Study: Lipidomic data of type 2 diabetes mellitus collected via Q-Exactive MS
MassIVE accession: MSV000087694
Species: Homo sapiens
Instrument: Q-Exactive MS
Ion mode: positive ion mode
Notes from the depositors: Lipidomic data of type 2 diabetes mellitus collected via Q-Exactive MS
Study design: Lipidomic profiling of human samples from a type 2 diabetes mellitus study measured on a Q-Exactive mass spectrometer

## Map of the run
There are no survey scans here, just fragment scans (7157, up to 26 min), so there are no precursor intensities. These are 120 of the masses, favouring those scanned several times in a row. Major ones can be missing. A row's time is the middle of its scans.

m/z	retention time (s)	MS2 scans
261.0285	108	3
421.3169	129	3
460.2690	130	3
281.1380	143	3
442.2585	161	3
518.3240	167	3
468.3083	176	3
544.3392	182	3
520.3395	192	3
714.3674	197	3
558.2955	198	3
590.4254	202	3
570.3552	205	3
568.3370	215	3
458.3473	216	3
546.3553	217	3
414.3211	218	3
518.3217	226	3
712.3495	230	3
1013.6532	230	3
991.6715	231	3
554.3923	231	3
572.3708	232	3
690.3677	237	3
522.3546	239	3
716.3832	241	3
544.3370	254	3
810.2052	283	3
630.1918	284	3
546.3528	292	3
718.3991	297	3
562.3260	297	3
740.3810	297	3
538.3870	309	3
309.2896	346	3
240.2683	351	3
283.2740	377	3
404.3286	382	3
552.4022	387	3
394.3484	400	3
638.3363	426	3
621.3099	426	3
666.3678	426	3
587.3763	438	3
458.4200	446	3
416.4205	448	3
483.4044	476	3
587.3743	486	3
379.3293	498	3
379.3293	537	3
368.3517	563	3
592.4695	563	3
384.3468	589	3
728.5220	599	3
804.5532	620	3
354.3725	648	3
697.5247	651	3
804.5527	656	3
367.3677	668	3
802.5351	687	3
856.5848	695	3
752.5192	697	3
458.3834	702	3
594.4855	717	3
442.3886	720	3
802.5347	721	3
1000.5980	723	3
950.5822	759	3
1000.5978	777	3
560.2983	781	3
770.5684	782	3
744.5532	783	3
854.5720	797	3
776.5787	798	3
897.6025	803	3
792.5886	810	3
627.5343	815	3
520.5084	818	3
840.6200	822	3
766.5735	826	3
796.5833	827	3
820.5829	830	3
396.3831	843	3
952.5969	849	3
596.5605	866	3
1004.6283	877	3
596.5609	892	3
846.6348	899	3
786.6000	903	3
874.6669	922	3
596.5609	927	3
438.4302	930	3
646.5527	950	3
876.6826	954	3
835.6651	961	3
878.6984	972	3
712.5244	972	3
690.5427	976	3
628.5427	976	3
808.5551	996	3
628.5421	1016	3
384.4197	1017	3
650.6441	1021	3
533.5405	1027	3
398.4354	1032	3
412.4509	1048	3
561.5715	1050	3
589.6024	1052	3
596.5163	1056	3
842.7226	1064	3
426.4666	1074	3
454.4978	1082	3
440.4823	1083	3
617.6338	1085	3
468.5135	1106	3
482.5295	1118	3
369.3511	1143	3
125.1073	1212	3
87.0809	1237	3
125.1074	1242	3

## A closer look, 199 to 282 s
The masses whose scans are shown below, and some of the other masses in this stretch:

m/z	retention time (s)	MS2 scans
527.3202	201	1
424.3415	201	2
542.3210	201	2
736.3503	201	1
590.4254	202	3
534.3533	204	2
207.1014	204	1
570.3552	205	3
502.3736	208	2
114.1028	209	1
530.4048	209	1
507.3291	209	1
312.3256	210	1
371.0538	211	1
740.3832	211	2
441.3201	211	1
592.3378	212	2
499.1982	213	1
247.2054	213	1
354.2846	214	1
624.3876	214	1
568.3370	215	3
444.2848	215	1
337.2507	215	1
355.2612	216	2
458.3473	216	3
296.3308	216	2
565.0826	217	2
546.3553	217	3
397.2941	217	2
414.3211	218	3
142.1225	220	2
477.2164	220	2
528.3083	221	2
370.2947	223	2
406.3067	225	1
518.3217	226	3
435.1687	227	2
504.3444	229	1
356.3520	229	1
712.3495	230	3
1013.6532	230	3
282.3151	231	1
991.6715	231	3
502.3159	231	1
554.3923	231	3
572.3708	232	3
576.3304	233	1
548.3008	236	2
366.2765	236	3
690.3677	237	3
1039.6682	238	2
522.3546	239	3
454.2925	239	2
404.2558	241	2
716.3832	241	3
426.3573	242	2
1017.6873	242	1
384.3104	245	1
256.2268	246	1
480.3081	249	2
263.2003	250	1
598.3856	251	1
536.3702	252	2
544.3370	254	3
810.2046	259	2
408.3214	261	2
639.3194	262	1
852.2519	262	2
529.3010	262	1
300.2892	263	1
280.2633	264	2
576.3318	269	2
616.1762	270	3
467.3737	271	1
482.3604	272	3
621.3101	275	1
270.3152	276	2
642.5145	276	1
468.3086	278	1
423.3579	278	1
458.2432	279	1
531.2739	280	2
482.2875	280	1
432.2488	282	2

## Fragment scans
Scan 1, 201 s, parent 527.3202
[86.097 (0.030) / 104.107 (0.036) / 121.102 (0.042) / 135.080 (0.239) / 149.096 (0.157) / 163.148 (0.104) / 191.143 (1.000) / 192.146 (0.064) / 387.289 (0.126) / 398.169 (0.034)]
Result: Small ions: 149.096 C10H13O+. Formula candidates: C27H44N4NaO5+, score 0.10. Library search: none.

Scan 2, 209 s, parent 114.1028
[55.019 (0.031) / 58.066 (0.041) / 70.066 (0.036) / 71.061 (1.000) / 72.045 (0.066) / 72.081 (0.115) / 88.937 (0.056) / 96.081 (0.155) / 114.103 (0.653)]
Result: Ion C5H12N3+, likely [M+H]+ of C5H11N3; structure open.
Fragment ions: 58.066 C3H8N+ (C2H4N2 lost); 71.061 C3H7N2+ (C2H5N lost); 72.081 C4H10N+ (CH2N2 lost); 114.103 C5H12N3+ (precursor)

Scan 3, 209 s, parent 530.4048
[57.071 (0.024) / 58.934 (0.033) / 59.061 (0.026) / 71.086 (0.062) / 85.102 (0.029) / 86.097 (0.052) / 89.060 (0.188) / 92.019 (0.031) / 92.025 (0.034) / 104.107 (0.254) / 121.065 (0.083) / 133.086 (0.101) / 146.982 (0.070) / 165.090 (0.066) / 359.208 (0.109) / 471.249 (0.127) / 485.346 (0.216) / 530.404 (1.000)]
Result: Best ion formula, uncertain: C29H56NO7+. This spectrum alone may not be enough to confirm it.
Fragment ions: 57.071 C4H9+; 71.086 C5H11+; 85.102 C6H13+; 121.065 C8H9O+; 165.090 C10H13O2+; 359.208 C18H31O7+ (C11H25N lost); 530.404 C29H56NO7+ (precursor)

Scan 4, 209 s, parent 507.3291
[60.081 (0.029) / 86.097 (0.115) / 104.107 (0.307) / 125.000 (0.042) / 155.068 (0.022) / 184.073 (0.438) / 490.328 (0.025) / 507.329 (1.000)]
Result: Small ions: 104.107 C5H14NO+, 86.097 C5H12N+, 60.081 C3H10N+. Formula: undetermined. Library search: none.

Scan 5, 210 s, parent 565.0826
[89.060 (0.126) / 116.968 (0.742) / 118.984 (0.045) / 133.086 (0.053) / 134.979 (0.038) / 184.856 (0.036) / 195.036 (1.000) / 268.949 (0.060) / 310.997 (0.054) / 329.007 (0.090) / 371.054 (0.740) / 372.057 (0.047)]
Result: Small ions: 133.086 C6H13O3+, 89.060 C4H9O2+. Formula: undetermined. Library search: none.

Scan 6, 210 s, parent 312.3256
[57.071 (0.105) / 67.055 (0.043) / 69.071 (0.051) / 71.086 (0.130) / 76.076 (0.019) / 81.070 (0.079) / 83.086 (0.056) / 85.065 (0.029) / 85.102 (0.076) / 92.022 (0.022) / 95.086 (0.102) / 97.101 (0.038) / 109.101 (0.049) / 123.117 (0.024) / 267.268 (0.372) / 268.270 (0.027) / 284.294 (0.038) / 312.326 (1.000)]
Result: Ion formula C20H42NO+; adduct and structure open.
Fragment ions: 57.071 C4H9+; 67.055 C5H7+; 69.071 C5H9+; 71.086 C5H11+; 76.076 C3H10NO+; 81.070 C6H9+; 83.086 C6H11+; 85.065 C5H9O+; 85.102 C6H13+; 95.086 C7H11+; 97.101 C7H13+; 109.101 C8H13+; 123.117 C9H15+; 312.326 C20H42NO+ (precursor)

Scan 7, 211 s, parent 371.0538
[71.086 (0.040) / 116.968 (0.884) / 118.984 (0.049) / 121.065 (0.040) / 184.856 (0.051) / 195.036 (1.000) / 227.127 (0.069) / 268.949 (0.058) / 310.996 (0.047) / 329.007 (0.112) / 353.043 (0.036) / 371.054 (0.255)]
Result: Reads as metal adduct ion.

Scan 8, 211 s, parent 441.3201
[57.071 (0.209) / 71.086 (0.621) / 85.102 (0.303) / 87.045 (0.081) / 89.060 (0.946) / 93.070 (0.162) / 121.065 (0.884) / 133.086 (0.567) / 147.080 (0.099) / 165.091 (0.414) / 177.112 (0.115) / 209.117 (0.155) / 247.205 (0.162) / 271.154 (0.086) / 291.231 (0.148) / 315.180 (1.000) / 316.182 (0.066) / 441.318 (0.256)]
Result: Ion formula C25H45O6+; adduct and structure open.
Fragment ions: 57.071 C4H9+; 71.086 C5H11+; 85.102 C6H13+; 87.045 C4H7O2+; 93.070 C7H9+; 121.065 C8H9O+; 147.080 C10H11O+; 165.091 C10H13O2+; 209.117 C12H17O3+; 441.318 C25H45O6+ (precursor)

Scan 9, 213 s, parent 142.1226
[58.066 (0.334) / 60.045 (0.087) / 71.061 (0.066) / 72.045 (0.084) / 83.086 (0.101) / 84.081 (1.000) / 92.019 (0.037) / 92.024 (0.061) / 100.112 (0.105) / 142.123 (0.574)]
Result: Ion C8H16NO+, likely [M+H]+ of C8H15NO; structure open.
Fragment ions: 58.066 C3H8N+ (C5H8O lost); 60.045 C2H6NO+ (C6H10 lost); 72.045 C3H6NO+ (C5H10 lost); 83.086 C6H11+ (C2H5NO lost); 84.081 C5H10N+ (C3H6O lost); 100.112 C6H14N+ (C2H2O lost); 142.123 C8H16NO+ (precursor)

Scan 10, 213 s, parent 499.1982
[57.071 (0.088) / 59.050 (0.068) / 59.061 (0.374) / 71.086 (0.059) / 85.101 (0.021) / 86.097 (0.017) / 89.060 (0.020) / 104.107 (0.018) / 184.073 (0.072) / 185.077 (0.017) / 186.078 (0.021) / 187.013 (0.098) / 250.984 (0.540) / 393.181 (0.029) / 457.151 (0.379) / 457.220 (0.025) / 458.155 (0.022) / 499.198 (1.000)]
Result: Small ions: 71.086 C5H11+, 59.050 C3H7O+, 57.071 C4H9+. Formula: undetermined. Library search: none.

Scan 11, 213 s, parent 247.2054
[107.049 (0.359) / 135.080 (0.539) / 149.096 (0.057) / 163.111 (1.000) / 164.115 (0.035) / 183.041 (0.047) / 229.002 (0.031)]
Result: Best ion formula, uncertain: C17H27O+.
Fragment ions: 107.049 C7H7O+ (C10H20 lost); 135.080 C9H11O+ (C8H16 lost); 149.096 C10H13O+ (C7H14 lost); 163.111 C11H15O+ (C6H12 lost)

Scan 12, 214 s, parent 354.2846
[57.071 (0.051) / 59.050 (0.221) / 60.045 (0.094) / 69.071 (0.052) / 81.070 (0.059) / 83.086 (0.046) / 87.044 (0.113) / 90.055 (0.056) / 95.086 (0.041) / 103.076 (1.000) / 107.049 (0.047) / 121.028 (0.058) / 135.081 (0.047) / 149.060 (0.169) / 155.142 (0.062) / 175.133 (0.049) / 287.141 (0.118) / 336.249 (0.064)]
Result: Ion C17H40NO6+, likely [M+NH4]+ of C17H36O6; structure open. This scan alone may not settle the call.
Fragment ions: 57.071 C4H9+; 59.050 C3H7O+; 69.071 C5H9+; 81.070 C6H9+; 83.086 C6H11+; 87.044 C4H7O2+; 95.086 C7H11+; 103.076 C5H11O2+; 107.049 C7H7O+; 135.081 C9H11O+; 155.142 C10H19O+; 175.133 C9H19O3+
Chance of each structure for C17H36O6 [M+NH4]+: 0.38 CCCCOCCOCCOCOCCOCCOCCCC; 0.62 not listed

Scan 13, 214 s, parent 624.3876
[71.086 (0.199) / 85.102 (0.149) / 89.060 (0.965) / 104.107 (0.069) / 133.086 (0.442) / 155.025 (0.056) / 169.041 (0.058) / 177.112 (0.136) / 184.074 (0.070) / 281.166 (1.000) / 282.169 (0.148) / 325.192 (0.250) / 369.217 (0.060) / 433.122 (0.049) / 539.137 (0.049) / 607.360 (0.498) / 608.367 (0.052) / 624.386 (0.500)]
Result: Small ions: 133.086 C6H13O3+, 104.107 C5H14NO+, 89.060 C4H9O2+, 85.102 C6H13+, 71.086 C5H11+. Formula: undetermined. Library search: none.

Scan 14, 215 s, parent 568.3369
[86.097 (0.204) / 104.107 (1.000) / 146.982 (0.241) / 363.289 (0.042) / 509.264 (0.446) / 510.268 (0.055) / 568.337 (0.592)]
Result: Tentatively the lipid LPC 20:3 (C28H52NO7P, [M+Na]+).
Fragment ions: 86.097 C5H12N+; 104.107 C5H14NO+; 146.982 C2H5NaO4P+; 509.264 C25H43NaO7P+ (C3H9N lost); 568.337 C28H52NNaO7P+ (precursor)

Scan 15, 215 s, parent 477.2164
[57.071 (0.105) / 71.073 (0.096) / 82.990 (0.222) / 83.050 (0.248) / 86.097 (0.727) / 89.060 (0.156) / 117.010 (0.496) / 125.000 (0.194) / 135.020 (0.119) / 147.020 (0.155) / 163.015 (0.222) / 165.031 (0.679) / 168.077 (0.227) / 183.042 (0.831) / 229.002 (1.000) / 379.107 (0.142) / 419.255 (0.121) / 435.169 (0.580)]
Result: Small ions: 89.060 C4H9O2+, 86.097 C5H12N+, 83.050 C5H7O+. Formula: undetermined. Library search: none.

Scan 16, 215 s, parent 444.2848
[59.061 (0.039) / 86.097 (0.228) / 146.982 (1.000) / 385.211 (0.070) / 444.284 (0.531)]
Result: Best ion formula, uncertain: C21H44NNaO5P+. Another ion of the same compound would help confirm this.
Fragment ions: 86.097 C5H12N+; 146.982 C2H5NaO4P+; 444.284 C21H44NNaO5P+ (precursor)

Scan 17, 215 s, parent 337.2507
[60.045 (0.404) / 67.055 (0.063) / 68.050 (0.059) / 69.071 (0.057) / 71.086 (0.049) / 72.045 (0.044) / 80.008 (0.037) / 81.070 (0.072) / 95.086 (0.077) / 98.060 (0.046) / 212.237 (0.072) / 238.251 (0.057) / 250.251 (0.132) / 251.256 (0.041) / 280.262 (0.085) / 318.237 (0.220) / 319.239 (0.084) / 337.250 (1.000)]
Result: Small ions: 98.060 C5H8NO+, 95.086 C7H11+, 81.070 C6H9+, 72.045 C3H6NO+, 71.086 C5H11+, 69.071 C5H9+, 67.055 C5H7+. Formula: undetermined. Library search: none.

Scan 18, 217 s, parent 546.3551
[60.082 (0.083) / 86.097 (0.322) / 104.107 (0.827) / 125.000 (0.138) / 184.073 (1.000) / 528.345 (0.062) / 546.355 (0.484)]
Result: Elutes with scan 14, and together they fit one molecule, C28H52NO7P, as [M+Na]+ there and [M+H]+ here. [M+H]+ of LPC 20:3, C28H52NO7P (rule-based lipid annotation). Double-bond position and branching are not determined.
Fragment ions: 60.082 C3H10N+; 86.097 C5H12N+; 104.107 C5H14NO+; 125.000 C2H6O4P+; 184.073 C5H15NO4P+; 528.345 C28H51NO6P+ (H2O lost); 546.355 C28H53NO7P+ (precursor)

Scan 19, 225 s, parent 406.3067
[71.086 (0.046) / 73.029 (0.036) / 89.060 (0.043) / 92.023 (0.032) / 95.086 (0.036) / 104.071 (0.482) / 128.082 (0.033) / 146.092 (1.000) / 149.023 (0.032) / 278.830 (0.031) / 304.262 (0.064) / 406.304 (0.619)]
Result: Small ions: 146.092 C5H12N3O2+, 104.071 C4H10NO2+. Formula candidates: C23H40N3O3+, score 0.32. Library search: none.

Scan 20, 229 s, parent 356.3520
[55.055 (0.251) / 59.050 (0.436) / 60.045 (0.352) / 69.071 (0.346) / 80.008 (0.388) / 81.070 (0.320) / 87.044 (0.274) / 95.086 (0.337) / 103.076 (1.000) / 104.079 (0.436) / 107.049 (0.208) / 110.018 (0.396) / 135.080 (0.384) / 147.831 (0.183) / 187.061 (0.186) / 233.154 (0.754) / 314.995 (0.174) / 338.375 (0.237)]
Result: Best ion formula, uncertain: C22H46NO2+.

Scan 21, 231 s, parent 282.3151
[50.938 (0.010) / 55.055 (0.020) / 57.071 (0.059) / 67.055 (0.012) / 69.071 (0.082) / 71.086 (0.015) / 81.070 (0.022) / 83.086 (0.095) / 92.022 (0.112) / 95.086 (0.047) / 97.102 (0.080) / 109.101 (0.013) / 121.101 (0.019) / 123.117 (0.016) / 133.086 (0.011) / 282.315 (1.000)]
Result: Ion formula C19H40N+; adduct and structure open.
Fragment ions: 55.055 C4H7+; 57.071 C4H9+; 67.055 C5H7+; 69.071 C5H9+; 71.086 C5H11+; 81.070 C6H9+; 83.086 C6H11+ (C13H29N lost); 95.086 C7H11+; 97.102 C7H13+ (C12H27N lost); 109.101 C8H13+; 123.117 C9H15+; 282.315 C19H40N+ (precursor)

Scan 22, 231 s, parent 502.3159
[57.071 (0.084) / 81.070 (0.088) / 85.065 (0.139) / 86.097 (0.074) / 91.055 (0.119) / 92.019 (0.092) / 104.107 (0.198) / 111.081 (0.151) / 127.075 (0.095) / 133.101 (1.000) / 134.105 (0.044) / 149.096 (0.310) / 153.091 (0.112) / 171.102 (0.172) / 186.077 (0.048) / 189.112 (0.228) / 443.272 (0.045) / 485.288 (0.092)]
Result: Likely CCCc1ccc(C2OC(C(O)CO)C3OC(c4ccc(CCC)cc4)OC(CCC)C3O2)cc1 (C29H40O6, [M+NH4]+).
Fragment ions: 57.071 C4H9+; 81.070 C6H9+; 85.065 C5H9O+; 91.055 C7H7+ benzyl/tropylium; 111.081 C7H11O+; 127.075 C7H11O2+; 133.101 C10H13+; 149.096 C10H13O+; 153.091 C9H13O2+; 171.102 C9H15O3+; 186.077 C8H12NO4+; 189.112 C9H17O4+
Chance of each structure for C29H40O6 [M+NH4]+: 0.78 CCCc1ccc(C2OC(C(O)CO)C3OC(c4ccc(CCC)cc4)OC(CCC)C3O2)cc1; 0.22 not listed

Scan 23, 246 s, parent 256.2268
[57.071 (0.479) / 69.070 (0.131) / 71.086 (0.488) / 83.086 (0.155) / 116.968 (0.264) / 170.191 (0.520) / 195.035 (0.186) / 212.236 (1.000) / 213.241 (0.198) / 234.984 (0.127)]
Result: Ion C15H30NO2+, likely [M+H]+ of C15H29NO2; structure open.

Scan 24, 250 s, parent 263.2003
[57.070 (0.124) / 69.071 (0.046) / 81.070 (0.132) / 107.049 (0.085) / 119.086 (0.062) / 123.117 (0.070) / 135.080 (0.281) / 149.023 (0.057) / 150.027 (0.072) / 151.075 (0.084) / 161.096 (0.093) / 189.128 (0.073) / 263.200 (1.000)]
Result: Ion C17H27O2+, likely [M+H]+ of C17H26O2; structure open.
Fragment ions: 57.070 C4H9+; 69.071 C5H9+ (C12H18O2 lost); 81.070 C6H9+ (C11H18O2 lost); 107.049 C7H7O+ (C10H20O lost); 119.086 C9H11+ (C8H16O2 lost); 123.117 C9H15+ (C8H12O2 lost); 135.080 C9H11O+ (C8H16O lost); 151.075 C9H11O2+ (C8H16 lost); 161.096 C11H13O+ (C6H14O lost); 189.128 C13H17O+ (C4H10O lost); 263.200 C17H27O2+ (precursor)

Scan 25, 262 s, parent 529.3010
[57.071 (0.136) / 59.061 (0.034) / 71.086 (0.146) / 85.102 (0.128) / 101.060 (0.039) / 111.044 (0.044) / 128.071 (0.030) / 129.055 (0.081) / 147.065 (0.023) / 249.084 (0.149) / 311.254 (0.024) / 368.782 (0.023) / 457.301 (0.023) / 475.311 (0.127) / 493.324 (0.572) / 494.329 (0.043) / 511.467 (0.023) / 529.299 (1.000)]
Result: Small ions: 129.055 C6H9O3+, 128.071 C6H10NO2+, 111.044 C6H7O2+, 101.060 C5H9O2+, 85.102 C6H13+, 71.086 C5H11+, 59.061 C2H7N2+. Formula: undetermined. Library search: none.

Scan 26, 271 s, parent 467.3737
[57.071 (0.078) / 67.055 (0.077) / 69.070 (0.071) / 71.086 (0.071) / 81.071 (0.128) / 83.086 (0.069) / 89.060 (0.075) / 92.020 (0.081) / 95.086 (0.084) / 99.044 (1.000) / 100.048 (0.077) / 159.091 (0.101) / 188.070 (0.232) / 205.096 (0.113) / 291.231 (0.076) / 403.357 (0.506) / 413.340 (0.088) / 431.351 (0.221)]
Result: Best ion formula, uncertain: C28H51O5+. This scan alone may not settle the call.
Fragment ions: 57.071 C4H9+; 67.055 C5H7+; 69.070 C5H9+; 71.086 C5H11+; 81.071 C6H9+; 83.086 C6H11+; 95.086 C7H11+; 99.044 C5H7O2+; 403.357 C27H47O2+ (CH2O2 + H2O lost)

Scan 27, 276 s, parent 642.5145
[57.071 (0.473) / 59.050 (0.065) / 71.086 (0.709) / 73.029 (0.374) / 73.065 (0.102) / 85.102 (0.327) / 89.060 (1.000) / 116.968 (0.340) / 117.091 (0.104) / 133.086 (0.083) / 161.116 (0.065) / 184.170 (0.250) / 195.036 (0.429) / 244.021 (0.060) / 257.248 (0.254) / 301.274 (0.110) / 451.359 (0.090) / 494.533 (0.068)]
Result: Ion formula C33H72NO10+; adduct and structure open. Likely class: Organooxygen compounds.
Fragment ions: 57.071 C4H9+; 59.050 C3H7O+; 71.086 C5H11+; 73.029 C3H5O2+; 73.065 C4H9O+; 85.102 C6H13+; 89.060 C4H9O2+; 117.091 C6H13O2+; 133.086 C6H13O3+; 184.170 C11H22NO+; 257.248 C16H33O2+; 301.274 C18H37O3+

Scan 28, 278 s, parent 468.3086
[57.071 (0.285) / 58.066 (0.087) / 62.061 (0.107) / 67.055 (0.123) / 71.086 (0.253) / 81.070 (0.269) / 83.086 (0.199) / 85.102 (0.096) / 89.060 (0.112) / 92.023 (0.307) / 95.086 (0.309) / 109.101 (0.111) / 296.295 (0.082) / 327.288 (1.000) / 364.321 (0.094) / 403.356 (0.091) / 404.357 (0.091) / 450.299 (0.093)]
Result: LPE 17:0, C22H46NO7P, [M+H]+; lysophosphatidylethanolamine by its class-specific fragments. Branching and the place of the chain on the backbone are not determined.
Fragment ions: 57.071 C4H9+; 58.066 C3H8N+; 62.061 C2H8NO+; 67.055 C5H7+; 71.086 C5H11+; 81.070 C6H9+; 83.086 C6H11+; 85.102 C6H13+; 89.060 C4H9O2+; 95.086 C7H11+; 109.101 C8H13+; 296.295 C19H38NO+ (C3H9O6P lost); 450.299 C22H45NO6P+ (H2O lost)

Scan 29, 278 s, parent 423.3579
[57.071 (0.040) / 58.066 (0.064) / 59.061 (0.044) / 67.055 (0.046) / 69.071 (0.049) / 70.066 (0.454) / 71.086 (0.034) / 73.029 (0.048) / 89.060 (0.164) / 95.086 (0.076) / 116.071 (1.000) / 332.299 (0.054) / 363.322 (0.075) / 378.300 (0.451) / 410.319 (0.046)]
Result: Ion C25H47N2O3+, likely [M+NH4]+ of C25H43NO3; structure open. Likely class: Carboxylic acids and derivatives.
Fragment ions: 57.071 C4H9+; 58.066 C3H8N+; 59.061 C2H7N2+; 67.055 C5H7+; 69.071 C5H9+; 70.066 C4H8N+; 73.029 C3H5O2+; 95.086 C7H11+; 116.071 C5H10NO2+; 378.300 C23H40NO3+ (C2H7N lost)

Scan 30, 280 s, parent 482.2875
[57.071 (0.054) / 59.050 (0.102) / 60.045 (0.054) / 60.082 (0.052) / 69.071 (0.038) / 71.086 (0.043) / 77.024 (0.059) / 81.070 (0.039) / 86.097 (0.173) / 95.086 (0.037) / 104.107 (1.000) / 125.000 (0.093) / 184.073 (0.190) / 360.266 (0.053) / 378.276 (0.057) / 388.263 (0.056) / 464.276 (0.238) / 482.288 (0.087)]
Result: Tentatively the lipid LPC 14:1;O (C22H44NO8P, [M+H]+).
Fragment ions: 57.071 C4H9+; 59.050 C3H7O+; 60.045 C2H6NO+; 60.082 C3H10N+; 71.086 C5H11+; 77.024 C2H5O3+; 86.097 C5H12N+; 104.107 C5H14NO+; 125.000 C2H6O4P+; 184.073 C5H15NO4P+; 360.266 C19H39NO3P+ (C3H6O5 lost); 388.263 C20H39NO4P+ (C2H6O4 lost); 482.288 C22H45NO8P+ (precursor)

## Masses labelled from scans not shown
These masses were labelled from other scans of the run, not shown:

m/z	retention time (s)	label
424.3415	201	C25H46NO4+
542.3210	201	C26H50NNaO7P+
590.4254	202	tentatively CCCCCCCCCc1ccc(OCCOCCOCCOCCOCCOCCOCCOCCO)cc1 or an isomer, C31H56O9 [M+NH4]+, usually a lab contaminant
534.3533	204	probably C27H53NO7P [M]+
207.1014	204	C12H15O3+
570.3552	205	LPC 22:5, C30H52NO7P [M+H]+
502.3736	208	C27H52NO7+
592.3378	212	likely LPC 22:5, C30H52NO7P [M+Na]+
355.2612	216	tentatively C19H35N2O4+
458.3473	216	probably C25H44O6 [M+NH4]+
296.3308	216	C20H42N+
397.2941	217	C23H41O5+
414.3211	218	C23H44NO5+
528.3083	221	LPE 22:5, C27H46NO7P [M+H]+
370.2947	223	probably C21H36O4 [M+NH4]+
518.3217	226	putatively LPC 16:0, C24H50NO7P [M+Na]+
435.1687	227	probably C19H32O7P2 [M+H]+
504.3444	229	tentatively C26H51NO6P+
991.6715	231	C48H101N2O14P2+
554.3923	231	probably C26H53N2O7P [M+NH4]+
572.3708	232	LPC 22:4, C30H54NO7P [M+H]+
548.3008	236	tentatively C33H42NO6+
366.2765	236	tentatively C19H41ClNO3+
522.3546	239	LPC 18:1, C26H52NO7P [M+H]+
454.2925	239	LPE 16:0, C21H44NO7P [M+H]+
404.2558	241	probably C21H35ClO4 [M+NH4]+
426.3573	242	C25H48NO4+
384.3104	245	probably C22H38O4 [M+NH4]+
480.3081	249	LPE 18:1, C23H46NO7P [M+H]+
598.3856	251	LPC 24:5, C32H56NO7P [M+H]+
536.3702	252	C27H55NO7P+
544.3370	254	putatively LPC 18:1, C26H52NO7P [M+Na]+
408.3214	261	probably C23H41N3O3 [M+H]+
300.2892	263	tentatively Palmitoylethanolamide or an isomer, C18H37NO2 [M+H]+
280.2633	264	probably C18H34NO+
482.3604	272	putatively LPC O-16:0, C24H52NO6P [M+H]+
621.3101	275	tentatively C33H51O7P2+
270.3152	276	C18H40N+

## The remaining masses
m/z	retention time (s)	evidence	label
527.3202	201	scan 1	no label
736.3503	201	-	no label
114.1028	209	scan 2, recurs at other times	probably C5H11N3 [M+H]+ (perhaps background, or a peak's tail)
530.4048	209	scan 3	tentatively C29H56NO7+
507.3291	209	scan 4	no label
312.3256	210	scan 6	C20H42NO+
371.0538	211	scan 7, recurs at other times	probably a metal adduct ion (perhaps background, or a peak's tail)
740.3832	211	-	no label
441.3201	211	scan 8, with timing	probably [M+H]+ of the molecule that gives 458.3473 (C25H44O6)
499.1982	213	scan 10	no label
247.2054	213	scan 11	tentatively C17H27O+
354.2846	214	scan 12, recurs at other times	probably C17H36O6 [M+NH4]+ (perhaps background, or a peak's tail)
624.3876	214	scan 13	no label
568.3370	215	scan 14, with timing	probably [M+Na]+ of the molecule that gives 546.3553 (LPC 20:3)
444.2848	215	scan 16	tentatively C21H44NNaO5P+
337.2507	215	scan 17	no label
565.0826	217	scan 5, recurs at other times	no label (perhaps background, or a peak's tail)
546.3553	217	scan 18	LPC 20:3, C28H52NO7P [M+H]+
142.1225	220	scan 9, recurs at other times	probably C8H15NO [M+H]+ (perhaps background, or a peak's tail)
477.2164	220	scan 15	no label
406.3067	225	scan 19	no label
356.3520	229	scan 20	tentatively C22H46NO2+
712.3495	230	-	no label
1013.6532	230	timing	probably [2M+Na]+ of the molecule that gives 518.3217 (putatively LPC 16:0)
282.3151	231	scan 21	C19H40N+
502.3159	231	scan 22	likely CCCc1ccc(C2OC(C(O)CO)C3OC(c4ccc(CCC)cc4)OC(CCC)C3O2)cc1, C29H40O6 [M+NH4]+
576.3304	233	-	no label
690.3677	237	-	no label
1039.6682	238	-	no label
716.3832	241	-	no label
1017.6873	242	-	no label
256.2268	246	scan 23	probably C15H29NO2 [M+H]+
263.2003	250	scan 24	probably C17H26O2 [M+H]+
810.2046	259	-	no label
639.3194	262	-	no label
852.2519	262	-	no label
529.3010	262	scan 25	no label
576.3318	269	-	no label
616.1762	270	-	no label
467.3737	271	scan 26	tentatively C28H51O5+
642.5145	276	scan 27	C33H72NO10+
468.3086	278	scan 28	LPE 17:0, C22H46NO7P [M+H]+
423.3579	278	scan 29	probably C25H43NO3 [M+NH4]+
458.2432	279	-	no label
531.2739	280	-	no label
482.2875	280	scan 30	tentatively LPC 14:1;O, C22H44NO8P [M+H]+
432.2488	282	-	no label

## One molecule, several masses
- At 216 s, 2 masses probably come from one molecule, C25H44O6: 458.3473 [M+NH4]+ and 441.3201 [M+H]+.
- At 217 s, 2 masses probably come from one molecule, LPC 20:3 (C28H52NO7P): 546.3553 [M+H]+ and 568.3370 [M+Na]+.
- At 226 s, 2 masses probably come from one molecule, putatively LPC 16:0 (C24H50NO7P): 518.3217 [M+Na]+ and 1013.6532 [2M+Na]+.